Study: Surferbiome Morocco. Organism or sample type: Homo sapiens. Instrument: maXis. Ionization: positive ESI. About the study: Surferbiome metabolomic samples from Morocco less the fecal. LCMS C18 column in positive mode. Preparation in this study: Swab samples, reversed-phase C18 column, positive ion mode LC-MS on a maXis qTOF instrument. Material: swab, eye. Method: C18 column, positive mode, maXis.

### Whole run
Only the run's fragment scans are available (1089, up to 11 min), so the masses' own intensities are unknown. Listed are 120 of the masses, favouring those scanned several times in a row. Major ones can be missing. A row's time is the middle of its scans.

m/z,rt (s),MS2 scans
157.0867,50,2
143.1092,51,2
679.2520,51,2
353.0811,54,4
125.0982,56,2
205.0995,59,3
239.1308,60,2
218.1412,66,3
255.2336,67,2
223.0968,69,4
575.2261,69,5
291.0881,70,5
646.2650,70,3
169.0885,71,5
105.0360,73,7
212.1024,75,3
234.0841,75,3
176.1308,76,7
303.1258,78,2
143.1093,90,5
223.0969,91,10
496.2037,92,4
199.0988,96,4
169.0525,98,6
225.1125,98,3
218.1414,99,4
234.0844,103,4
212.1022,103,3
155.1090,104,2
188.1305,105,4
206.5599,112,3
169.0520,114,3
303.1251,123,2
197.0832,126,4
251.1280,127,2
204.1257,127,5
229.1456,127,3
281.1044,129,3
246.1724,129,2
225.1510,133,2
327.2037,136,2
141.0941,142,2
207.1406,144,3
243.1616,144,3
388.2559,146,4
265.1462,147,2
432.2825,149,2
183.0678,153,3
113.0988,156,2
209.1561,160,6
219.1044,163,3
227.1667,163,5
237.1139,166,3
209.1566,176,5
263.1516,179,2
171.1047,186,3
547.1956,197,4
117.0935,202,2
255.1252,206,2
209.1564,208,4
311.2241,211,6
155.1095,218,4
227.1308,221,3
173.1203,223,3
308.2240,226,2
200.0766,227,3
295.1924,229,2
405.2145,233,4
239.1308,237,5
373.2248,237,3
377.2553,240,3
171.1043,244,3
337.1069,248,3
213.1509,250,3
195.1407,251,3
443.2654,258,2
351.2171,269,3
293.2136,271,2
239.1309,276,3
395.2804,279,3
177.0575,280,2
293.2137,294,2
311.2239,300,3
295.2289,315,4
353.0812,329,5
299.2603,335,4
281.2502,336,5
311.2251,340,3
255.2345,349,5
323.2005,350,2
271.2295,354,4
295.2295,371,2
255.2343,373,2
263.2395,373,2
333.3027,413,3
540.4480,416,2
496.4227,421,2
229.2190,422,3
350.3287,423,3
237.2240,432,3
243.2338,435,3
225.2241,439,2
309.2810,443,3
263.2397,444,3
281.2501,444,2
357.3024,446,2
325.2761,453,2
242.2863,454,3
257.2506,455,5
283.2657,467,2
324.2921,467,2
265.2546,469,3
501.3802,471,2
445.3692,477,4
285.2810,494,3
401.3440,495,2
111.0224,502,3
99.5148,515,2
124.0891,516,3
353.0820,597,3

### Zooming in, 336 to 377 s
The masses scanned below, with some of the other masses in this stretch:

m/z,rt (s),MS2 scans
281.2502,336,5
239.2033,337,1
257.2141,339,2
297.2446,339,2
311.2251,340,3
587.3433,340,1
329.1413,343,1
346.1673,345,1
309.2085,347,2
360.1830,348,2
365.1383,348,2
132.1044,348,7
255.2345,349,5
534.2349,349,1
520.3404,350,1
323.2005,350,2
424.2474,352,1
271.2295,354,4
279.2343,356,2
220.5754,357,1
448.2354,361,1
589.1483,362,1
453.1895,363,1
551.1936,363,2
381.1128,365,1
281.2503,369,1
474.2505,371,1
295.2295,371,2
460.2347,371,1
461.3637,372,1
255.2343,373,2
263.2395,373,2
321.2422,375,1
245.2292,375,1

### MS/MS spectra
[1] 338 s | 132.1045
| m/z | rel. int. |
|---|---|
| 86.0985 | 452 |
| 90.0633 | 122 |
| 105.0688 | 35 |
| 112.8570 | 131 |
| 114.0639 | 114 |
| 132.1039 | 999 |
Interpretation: Losses from the precursor: CH2O2 to 86.0985. Low-mass fragments fit 86.0985 C5H12N+.

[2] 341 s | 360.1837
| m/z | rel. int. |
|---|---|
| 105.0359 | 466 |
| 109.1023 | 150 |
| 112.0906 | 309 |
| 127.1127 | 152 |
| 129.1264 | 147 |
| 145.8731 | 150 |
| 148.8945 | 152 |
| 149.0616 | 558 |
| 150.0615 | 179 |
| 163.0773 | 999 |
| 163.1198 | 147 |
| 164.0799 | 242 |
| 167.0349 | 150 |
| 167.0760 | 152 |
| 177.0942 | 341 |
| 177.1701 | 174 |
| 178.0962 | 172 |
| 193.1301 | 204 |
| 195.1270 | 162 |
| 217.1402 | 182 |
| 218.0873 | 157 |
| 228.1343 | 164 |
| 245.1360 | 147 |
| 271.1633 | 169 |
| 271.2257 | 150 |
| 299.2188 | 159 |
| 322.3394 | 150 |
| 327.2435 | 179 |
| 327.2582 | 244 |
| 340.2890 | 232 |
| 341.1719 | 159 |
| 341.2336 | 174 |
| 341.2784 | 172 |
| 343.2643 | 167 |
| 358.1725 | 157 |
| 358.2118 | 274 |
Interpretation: Ion formula probably C20H26NO5+.

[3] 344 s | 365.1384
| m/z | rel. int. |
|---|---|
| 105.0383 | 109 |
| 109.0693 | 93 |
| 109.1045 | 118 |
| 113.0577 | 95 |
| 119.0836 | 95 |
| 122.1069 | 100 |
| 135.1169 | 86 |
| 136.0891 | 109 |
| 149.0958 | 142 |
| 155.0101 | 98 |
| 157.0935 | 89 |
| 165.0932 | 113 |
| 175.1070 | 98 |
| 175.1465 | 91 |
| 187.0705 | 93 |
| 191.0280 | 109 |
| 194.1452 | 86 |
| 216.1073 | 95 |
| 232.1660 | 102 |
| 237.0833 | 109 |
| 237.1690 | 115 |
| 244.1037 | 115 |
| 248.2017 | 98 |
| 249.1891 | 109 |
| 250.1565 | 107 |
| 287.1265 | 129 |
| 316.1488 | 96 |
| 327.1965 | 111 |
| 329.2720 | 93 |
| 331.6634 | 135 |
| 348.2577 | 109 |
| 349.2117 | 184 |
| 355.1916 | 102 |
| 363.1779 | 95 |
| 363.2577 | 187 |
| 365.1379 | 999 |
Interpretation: Composition C20H22NaO5+; not identified further. This ion alone may not settle the call.

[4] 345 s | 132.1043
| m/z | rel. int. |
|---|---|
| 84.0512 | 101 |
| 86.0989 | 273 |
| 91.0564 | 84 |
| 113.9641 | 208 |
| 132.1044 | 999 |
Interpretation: Composition C6H14NO2+; not identified further. This scan alone may not settle the call.

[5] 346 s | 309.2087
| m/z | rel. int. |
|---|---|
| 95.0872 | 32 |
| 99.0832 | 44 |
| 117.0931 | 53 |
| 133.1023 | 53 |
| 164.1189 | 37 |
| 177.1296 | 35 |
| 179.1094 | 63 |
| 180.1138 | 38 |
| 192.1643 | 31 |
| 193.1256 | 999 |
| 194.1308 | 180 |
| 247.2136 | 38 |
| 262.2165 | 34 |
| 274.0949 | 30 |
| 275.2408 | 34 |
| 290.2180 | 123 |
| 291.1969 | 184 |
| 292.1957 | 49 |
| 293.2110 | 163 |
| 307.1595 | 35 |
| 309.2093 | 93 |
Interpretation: A weak lead: FA 18:4;O2, C18H28O4, [M+H]+.
Peak assignments: 309.2093 C18H29O4+ precursor; 291.1969 C18H27O3+ (loss of H2O); 193.1256 C12H17O2+; 179.1094 C11H15O2+; 133.1023 C10H13+; 117.0931 C6H13O2+

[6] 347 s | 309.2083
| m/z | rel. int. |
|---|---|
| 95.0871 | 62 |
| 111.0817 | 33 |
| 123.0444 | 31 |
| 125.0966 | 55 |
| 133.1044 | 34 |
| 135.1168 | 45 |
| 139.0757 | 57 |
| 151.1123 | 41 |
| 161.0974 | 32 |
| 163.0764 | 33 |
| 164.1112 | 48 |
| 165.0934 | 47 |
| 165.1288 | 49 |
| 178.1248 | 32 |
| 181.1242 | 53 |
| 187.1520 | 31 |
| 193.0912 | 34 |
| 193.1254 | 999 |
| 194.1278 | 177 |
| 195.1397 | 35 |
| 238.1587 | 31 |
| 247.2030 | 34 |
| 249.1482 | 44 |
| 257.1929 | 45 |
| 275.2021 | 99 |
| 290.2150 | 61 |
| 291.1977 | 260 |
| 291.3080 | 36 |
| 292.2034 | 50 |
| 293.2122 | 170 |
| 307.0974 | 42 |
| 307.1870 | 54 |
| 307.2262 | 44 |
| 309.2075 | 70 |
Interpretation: Composition C18H29O4+; not identified further.
Peak assignments: 309.2075 C18H29O4+ precursor; 291.1977 C18H27O3+ (loss of H2O); 249.1482 C15H21O3+ (loss of C3H8O); 193.1254 C12H17O2+; 181.1242 C11H17O2+; 165.1288 C11H17O+; 165.0934 C10H13O2+; 151.1123 C10H15O+; 139.0757 C8H11O2+; 135.1168 C10H15+; 125.0966 C8H13O+; 95.0871 C7H11+

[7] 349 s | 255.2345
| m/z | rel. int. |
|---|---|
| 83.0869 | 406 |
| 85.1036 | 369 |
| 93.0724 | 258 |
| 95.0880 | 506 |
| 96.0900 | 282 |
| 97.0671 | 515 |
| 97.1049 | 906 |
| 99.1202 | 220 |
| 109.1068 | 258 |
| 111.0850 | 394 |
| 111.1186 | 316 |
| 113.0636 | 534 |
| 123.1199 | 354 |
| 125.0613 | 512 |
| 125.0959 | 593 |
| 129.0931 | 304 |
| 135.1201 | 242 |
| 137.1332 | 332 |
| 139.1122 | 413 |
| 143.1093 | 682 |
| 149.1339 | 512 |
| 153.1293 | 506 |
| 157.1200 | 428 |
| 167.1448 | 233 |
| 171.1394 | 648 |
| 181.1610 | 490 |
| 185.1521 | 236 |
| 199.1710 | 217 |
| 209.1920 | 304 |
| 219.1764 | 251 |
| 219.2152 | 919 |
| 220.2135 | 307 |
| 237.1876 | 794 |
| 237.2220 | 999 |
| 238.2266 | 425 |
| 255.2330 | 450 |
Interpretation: Composition C16H31O2+; not identified further.

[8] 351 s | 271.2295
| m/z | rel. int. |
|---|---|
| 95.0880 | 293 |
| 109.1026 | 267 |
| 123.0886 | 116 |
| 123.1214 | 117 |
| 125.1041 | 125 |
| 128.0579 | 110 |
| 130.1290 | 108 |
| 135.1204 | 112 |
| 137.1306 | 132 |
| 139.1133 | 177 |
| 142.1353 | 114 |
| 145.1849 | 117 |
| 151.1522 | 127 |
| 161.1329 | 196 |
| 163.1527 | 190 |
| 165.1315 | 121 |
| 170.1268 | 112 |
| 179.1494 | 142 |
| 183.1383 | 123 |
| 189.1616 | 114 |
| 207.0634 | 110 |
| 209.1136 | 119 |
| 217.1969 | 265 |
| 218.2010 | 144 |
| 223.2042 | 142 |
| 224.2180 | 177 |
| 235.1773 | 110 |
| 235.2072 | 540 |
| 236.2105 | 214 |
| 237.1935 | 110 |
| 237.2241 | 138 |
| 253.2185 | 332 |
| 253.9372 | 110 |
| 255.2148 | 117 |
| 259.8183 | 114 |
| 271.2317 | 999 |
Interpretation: Ion formula probably C16H31O3+.

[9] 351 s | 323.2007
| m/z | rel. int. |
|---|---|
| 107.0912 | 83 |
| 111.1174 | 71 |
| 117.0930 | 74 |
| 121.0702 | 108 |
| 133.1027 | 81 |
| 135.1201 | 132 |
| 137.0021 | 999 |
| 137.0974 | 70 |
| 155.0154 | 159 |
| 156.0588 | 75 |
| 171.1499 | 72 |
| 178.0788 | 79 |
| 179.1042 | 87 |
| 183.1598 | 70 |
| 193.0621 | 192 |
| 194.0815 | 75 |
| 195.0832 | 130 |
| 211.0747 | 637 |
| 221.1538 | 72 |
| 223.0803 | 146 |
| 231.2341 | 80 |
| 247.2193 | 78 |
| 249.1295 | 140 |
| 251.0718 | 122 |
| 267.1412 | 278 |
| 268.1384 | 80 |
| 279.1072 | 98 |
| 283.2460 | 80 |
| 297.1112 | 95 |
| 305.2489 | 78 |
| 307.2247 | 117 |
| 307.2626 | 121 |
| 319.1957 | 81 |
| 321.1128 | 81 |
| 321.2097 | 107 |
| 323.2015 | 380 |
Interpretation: Tentatively butyl 3-dibutoxyphosphorylpropanoate, CCCCOC(=O)CCP(=O)(OCCCC)OCCCC (C15H31O5P, [M+H]+). Likely class: Organic phosphonic acids and derivatives. This scan alone may not settle the call.
Possible structures for C15H31O5P [M+H]+ (probability): butyl 3-dibutoxyphosphorylpropanoate, CCCCOC(=O)CCP(=O)(OCCCC)OCCCC (0.68); other (0.32)
Peak assignments: 323.2015 C15H32O5P+ precursor; 249.1295 C11H22O4P+ (loss of C4H10O); 231.2341 C14H31O2+ (loss of CHO3P); 221.1538 C14H21O2+; 211.0747 C7H16O5P+; 193.0621 C7H14O4P+; 137.0974 C9H13O+; 137.0021 C3H6O4P+; 133.1027 C10H13+; 117.0930 C6H13O2+; 111.1174 C8H15+

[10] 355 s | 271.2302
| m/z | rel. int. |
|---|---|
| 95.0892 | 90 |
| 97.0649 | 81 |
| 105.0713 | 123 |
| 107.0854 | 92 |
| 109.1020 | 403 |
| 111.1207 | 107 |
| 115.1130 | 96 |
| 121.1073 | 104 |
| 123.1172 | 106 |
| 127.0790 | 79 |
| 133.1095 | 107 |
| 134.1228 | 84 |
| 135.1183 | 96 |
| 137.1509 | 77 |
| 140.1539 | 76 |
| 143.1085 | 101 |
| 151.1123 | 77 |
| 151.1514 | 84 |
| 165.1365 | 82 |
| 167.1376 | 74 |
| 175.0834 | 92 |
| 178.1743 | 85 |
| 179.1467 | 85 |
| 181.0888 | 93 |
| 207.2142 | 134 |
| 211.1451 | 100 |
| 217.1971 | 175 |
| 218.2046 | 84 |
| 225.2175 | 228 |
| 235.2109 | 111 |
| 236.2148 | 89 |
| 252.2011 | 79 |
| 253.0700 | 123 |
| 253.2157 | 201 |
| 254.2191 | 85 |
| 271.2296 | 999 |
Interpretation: Ion formula probably C16H31O3+. This scan alone may not settle the call.

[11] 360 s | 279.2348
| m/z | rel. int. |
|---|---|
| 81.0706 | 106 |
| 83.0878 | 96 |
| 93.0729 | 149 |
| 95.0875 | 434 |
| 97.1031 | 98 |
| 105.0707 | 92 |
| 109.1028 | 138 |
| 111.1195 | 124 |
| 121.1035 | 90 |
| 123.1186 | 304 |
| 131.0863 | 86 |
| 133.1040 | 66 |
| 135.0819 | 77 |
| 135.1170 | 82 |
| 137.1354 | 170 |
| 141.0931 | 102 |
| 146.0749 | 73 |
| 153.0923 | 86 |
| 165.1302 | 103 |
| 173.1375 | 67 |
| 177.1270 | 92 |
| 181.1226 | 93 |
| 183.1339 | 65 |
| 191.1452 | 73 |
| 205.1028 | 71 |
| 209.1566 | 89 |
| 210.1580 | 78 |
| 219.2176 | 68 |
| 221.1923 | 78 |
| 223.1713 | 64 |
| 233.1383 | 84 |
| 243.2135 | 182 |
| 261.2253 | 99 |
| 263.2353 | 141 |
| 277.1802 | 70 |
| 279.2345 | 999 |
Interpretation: Composition C18H31O2+; not identified further.
Peak assignments: 279.2345 C18H31O2+ precursor; 261.2253 C18H29O+ (loss of H2O); 243.2135 C18H27+ (loss of 2 H2O); 223.1713 C14H23O2+ (loss of C4H8); 221.1923 C15H25O+ (loss of C3H6O); 209.1566 C13H21O2+ (loss of C5H10); 191.1452 C13H19O+ (loss of C5H12O); 181.1226 C11H17O2+ (loss of C7H14); 177.1270 C12H17O+; 165.1302 C11H17O+; 153.0923 C9H13O2+; 141.0931 C8H13O2+; 135.1170 C10H15+; 135.0819 C9H11O+; 133.1040 C10H13+; 131.0863 C10H11+; 123.1186 C9H15+; 121.1035 C9H13+; 111.1195 C8H15+; 109.1028 C8H13+; 105.0707 C8H9+; 97.1031 C7H13+; 95.0875 C7H11+; 83.0878 C6H11+; 81.0706 C6H9+

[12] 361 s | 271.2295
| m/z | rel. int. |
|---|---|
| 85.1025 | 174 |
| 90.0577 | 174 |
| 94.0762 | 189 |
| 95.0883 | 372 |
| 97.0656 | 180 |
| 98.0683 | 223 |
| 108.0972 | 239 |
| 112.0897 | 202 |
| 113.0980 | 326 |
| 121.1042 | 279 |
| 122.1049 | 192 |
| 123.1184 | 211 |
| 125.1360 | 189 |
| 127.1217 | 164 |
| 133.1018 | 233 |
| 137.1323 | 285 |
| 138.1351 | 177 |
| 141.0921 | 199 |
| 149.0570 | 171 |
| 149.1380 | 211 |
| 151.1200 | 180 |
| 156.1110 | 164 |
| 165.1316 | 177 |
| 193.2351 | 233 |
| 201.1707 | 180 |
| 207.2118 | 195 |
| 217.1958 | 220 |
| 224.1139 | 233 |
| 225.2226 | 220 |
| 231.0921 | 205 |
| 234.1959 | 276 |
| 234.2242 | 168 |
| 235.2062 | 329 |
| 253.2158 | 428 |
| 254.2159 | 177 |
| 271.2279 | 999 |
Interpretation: Ion formula probably C16H31O3+.

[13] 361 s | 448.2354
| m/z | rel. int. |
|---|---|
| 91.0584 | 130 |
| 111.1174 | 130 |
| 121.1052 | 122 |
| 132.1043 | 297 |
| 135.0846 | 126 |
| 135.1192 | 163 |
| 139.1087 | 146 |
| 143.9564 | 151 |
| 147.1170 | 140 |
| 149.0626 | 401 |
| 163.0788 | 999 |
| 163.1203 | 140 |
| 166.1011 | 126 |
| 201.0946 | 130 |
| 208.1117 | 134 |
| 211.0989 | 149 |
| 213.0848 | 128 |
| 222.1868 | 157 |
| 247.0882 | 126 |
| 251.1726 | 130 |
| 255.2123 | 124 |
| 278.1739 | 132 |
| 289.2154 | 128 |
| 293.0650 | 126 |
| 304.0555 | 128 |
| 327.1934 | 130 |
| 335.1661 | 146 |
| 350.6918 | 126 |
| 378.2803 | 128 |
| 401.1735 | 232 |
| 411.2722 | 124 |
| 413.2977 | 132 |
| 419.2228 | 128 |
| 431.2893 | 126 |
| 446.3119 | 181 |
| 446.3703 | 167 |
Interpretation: Low-mass fragments fit 135.1192 C10H15+, 111.1174 C8H15+.

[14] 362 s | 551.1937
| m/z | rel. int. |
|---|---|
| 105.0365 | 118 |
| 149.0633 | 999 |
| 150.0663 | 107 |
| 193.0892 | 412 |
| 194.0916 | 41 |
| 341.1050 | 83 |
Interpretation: Ion formula probably C30H31O10+. This ion alone may not settle the call. Some main peaks are unassigned, so the spectrum may be mixed.

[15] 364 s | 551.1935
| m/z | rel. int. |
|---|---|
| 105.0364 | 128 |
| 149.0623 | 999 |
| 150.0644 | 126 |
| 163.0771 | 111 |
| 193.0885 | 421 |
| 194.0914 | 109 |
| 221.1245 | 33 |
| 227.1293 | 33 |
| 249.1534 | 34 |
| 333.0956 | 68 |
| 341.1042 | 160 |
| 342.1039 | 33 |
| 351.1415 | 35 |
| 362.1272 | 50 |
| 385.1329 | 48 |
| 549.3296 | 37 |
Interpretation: Likely formula C30H30O10 ([M+H]+, ion C30H31O10+). Likely class: Benzene and substituted derivatives.
Possible structures for C30H30O10 [M+H]+ (probability): O=C(OCCOCCOC(=O)c1ccccc1C(=O)OCCOCCOC(=O)c1ccccc1)c1ccccc1 (in silico) (0.22); other (0.78)
Peak assignments: 385.1329 C21H21O7+; 341.1042 C19H17O6+; 193.0885 C11H13O3+; 163.0771 C10H11O2+; 149.0623 C9H9O2+

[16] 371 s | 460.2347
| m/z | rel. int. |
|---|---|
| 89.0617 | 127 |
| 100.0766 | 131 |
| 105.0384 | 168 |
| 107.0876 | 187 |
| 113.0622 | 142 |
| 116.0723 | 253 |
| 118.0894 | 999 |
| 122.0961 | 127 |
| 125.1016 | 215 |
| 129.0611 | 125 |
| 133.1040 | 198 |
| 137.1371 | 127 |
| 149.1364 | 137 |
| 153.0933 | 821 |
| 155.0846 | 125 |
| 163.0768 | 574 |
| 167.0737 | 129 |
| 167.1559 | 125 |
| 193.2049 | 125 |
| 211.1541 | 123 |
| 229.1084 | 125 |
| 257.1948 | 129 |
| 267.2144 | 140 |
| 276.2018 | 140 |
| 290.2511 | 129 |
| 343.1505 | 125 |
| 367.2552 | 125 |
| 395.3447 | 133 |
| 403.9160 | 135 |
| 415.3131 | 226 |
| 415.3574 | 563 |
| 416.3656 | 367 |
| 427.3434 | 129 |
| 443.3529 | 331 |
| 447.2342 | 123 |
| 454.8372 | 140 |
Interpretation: Low-mass fragments fit 116.0723 C5H10NO2+, 113.0622 C6H9O2+, 107.0876 C8H11+, 89.0617 C4H9O2+.

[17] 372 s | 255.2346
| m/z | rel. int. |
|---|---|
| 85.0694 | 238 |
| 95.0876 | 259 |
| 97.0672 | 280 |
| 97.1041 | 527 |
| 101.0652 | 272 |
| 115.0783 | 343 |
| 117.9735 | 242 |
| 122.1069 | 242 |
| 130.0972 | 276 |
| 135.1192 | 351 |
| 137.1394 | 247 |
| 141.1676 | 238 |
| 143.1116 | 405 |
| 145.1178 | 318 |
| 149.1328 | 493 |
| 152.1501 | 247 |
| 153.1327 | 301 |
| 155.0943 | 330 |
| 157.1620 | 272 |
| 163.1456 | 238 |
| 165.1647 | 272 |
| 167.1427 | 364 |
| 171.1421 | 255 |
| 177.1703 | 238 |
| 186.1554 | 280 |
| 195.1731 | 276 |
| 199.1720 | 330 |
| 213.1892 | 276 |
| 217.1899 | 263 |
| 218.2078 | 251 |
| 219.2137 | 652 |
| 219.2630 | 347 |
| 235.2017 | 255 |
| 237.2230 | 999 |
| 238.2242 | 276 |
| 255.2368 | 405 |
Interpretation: Composition C16H31O2+; not identified further. Some main peaks are unassigned, so the spectrum may be mixed.

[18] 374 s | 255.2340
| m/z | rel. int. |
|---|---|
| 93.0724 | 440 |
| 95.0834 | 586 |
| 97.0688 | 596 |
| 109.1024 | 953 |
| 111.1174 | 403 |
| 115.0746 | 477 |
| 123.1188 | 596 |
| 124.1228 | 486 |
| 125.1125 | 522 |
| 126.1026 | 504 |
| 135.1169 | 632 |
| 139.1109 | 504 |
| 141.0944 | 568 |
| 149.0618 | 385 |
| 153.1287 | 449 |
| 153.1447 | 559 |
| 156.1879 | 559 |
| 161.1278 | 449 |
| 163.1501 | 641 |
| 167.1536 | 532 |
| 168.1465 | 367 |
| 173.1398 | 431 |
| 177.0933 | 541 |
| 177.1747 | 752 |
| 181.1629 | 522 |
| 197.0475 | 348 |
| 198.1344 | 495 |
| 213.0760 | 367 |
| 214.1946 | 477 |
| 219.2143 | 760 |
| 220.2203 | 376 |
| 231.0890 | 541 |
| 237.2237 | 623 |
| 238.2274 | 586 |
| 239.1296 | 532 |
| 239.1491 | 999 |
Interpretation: Composition C16H31O2+; not identified further. Some main peaks are unassigned, so the spectrum may be mixed.

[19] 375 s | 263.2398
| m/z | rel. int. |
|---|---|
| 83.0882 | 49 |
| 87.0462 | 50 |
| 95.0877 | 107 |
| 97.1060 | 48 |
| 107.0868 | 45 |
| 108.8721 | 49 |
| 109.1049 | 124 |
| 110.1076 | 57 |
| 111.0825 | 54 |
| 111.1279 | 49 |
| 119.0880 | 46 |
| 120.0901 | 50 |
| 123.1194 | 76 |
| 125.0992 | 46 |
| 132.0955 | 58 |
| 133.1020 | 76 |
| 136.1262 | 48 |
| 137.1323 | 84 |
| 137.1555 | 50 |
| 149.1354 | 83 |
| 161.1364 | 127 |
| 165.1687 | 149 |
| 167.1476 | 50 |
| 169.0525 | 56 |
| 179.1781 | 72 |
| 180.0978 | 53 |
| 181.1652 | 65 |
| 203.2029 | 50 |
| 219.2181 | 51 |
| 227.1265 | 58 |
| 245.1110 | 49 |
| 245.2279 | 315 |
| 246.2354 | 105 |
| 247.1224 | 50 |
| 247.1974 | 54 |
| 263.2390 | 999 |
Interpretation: Composition C18H31O+; not identified further.

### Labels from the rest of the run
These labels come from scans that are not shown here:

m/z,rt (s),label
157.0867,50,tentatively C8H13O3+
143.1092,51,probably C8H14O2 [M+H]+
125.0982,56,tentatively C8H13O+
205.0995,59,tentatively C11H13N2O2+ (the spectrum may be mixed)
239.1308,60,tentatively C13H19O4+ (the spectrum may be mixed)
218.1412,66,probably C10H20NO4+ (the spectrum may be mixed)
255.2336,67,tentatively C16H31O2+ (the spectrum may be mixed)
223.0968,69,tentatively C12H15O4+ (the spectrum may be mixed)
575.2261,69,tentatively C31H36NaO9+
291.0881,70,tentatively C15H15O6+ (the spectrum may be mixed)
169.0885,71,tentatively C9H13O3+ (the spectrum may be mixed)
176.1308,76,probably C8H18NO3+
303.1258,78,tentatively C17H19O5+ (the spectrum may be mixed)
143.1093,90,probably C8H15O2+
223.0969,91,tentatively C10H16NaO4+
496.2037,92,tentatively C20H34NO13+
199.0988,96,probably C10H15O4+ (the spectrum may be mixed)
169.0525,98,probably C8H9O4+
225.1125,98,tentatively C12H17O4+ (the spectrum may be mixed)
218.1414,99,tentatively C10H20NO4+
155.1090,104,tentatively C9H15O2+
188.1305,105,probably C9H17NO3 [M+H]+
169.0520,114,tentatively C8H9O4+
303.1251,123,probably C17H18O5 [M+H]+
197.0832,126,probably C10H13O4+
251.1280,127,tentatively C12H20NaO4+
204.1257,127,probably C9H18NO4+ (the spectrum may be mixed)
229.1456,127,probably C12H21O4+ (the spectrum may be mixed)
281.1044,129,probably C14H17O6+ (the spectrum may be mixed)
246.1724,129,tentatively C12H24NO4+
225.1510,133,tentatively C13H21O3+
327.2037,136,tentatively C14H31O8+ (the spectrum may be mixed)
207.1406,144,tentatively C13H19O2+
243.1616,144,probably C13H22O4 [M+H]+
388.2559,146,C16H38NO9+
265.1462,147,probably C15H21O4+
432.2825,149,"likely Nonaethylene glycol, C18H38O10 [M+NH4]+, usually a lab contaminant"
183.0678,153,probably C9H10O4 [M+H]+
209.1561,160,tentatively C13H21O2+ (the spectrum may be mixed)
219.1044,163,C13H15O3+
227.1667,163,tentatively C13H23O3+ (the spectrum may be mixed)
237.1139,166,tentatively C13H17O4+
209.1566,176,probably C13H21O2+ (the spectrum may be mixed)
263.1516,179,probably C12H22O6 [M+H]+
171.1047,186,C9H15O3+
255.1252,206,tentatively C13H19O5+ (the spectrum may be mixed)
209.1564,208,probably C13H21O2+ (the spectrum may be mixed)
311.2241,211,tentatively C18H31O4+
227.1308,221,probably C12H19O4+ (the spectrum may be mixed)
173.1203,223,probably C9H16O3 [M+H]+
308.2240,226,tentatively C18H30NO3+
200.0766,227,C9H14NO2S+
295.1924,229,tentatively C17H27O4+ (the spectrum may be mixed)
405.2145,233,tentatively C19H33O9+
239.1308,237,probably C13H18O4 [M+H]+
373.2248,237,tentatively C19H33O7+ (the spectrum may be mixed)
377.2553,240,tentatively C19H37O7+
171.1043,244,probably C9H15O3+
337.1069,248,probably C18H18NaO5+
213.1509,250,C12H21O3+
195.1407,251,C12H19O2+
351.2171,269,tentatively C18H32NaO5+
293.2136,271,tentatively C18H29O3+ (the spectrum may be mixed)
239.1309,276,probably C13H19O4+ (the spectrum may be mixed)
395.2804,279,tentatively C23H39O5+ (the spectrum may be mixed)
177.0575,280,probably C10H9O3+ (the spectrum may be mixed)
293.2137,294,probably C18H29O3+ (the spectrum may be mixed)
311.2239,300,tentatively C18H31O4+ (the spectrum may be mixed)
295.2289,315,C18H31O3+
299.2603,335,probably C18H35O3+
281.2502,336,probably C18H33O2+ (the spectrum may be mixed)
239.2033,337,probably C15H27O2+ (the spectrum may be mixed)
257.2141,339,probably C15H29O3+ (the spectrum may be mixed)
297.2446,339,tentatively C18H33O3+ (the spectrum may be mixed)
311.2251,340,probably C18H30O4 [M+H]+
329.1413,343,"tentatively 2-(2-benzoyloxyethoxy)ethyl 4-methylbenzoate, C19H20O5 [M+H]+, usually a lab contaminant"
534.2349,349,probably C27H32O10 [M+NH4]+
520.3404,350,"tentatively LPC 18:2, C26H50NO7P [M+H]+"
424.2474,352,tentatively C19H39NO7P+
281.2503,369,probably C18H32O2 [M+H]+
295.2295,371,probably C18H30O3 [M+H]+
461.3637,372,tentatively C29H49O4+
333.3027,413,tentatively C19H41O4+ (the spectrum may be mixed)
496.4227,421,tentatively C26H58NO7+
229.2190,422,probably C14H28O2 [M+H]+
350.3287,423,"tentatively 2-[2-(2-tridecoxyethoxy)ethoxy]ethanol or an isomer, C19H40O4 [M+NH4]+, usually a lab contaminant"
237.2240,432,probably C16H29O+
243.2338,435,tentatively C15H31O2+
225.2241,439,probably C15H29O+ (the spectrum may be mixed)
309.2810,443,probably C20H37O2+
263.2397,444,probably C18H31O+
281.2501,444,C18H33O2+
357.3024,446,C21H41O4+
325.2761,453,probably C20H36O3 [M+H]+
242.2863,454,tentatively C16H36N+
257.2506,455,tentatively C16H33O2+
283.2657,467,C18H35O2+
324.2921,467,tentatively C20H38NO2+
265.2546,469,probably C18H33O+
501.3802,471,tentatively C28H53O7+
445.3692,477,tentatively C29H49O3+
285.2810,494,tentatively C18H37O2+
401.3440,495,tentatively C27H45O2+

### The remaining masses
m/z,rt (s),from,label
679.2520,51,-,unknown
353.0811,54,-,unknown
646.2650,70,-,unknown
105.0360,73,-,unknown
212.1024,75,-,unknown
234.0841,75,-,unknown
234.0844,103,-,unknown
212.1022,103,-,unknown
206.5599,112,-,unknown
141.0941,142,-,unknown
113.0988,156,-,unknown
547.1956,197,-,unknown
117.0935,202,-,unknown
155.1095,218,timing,probably [M+H-H2O]+ of the molecule that gives 173.1203 (C9H16O3)
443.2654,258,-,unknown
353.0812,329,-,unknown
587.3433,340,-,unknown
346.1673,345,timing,"probably [M+NH4]+ of the molecule that gives 329.1413 (tentatively 2-(2-benzoyloxyethoxy)ethyl 4-methylbenzoate), usually a lab contaminant"
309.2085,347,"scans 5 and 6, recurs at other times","tentatively FA 18:4;O2, C18H28O4 [M+H]+ (perhaps background, or a peak's tail)"
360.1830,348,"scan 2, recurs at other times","tentatively C20H26NO5+ (perhaps background, or a peak's tail)"
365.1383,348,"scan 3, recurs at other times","probably C20H22NaO5+ (perhaps background, or a peak's tail)"
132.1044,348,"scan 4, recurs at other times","probably C6H14NO2+ (perhaps background, or a peak's tail)"
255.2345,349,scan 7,probably C16H31O2+
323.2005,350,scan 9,"tentatively butyl 3-dibutoxyphosphorylpropanoate, C15H31O5P [M+H]+, usually a lab contaminant"
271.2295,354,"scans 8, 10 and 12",tentatively C16H31O3+
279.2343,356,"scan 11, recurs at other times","C18H31O2+ (perhaps background, or a peak's tail)"
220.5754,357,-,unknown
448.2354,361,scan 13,unknown
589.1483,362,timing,probably [M+K]+ of the molecule that gives 551.1936 (C30H30O10)
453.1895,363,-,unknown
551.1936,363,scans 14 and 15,probably C30H30O10 [M+H]+
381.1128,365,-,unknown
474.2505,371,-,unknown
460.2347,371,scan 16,unknown
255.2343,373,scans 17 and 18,probably C16H31O2+ (the spectrum may be mixed)
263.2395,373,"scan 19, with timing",probably [M+H-H2O]+ of the molecule that gives 281.2503 (C18H32O2)
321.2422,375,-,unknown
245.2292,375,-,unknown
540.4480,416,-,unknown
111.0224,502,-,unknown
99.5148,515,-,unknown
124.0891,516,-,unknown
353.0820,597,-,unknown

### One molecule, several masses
- At 223 s, 2 masses probably come from one molecule, C9H16O3: 173.1203 [M+H]+ and 155.1095 [M+H-H2O]+.
- At 343 s, 2 masses probably come from one molecule, tentatively 2-(2-benzoyloxyethoxy)ethyl 4-methylbenzoate (C19H20O5), usually a lab contaminant: 329.1413 [M+H]+ and 346.1673 [M+NH4]+.
- At 363 s, 2 masses probably come from one molecule, C30H30O10: 551.1936 [M+H]+ and 589.1483 [M+K]+.
- At 369 s, 2 masses probably come from one molecule, C18H32O2: 281.2503 [M+H]+ and 263.2395 [M+H-H2O]+.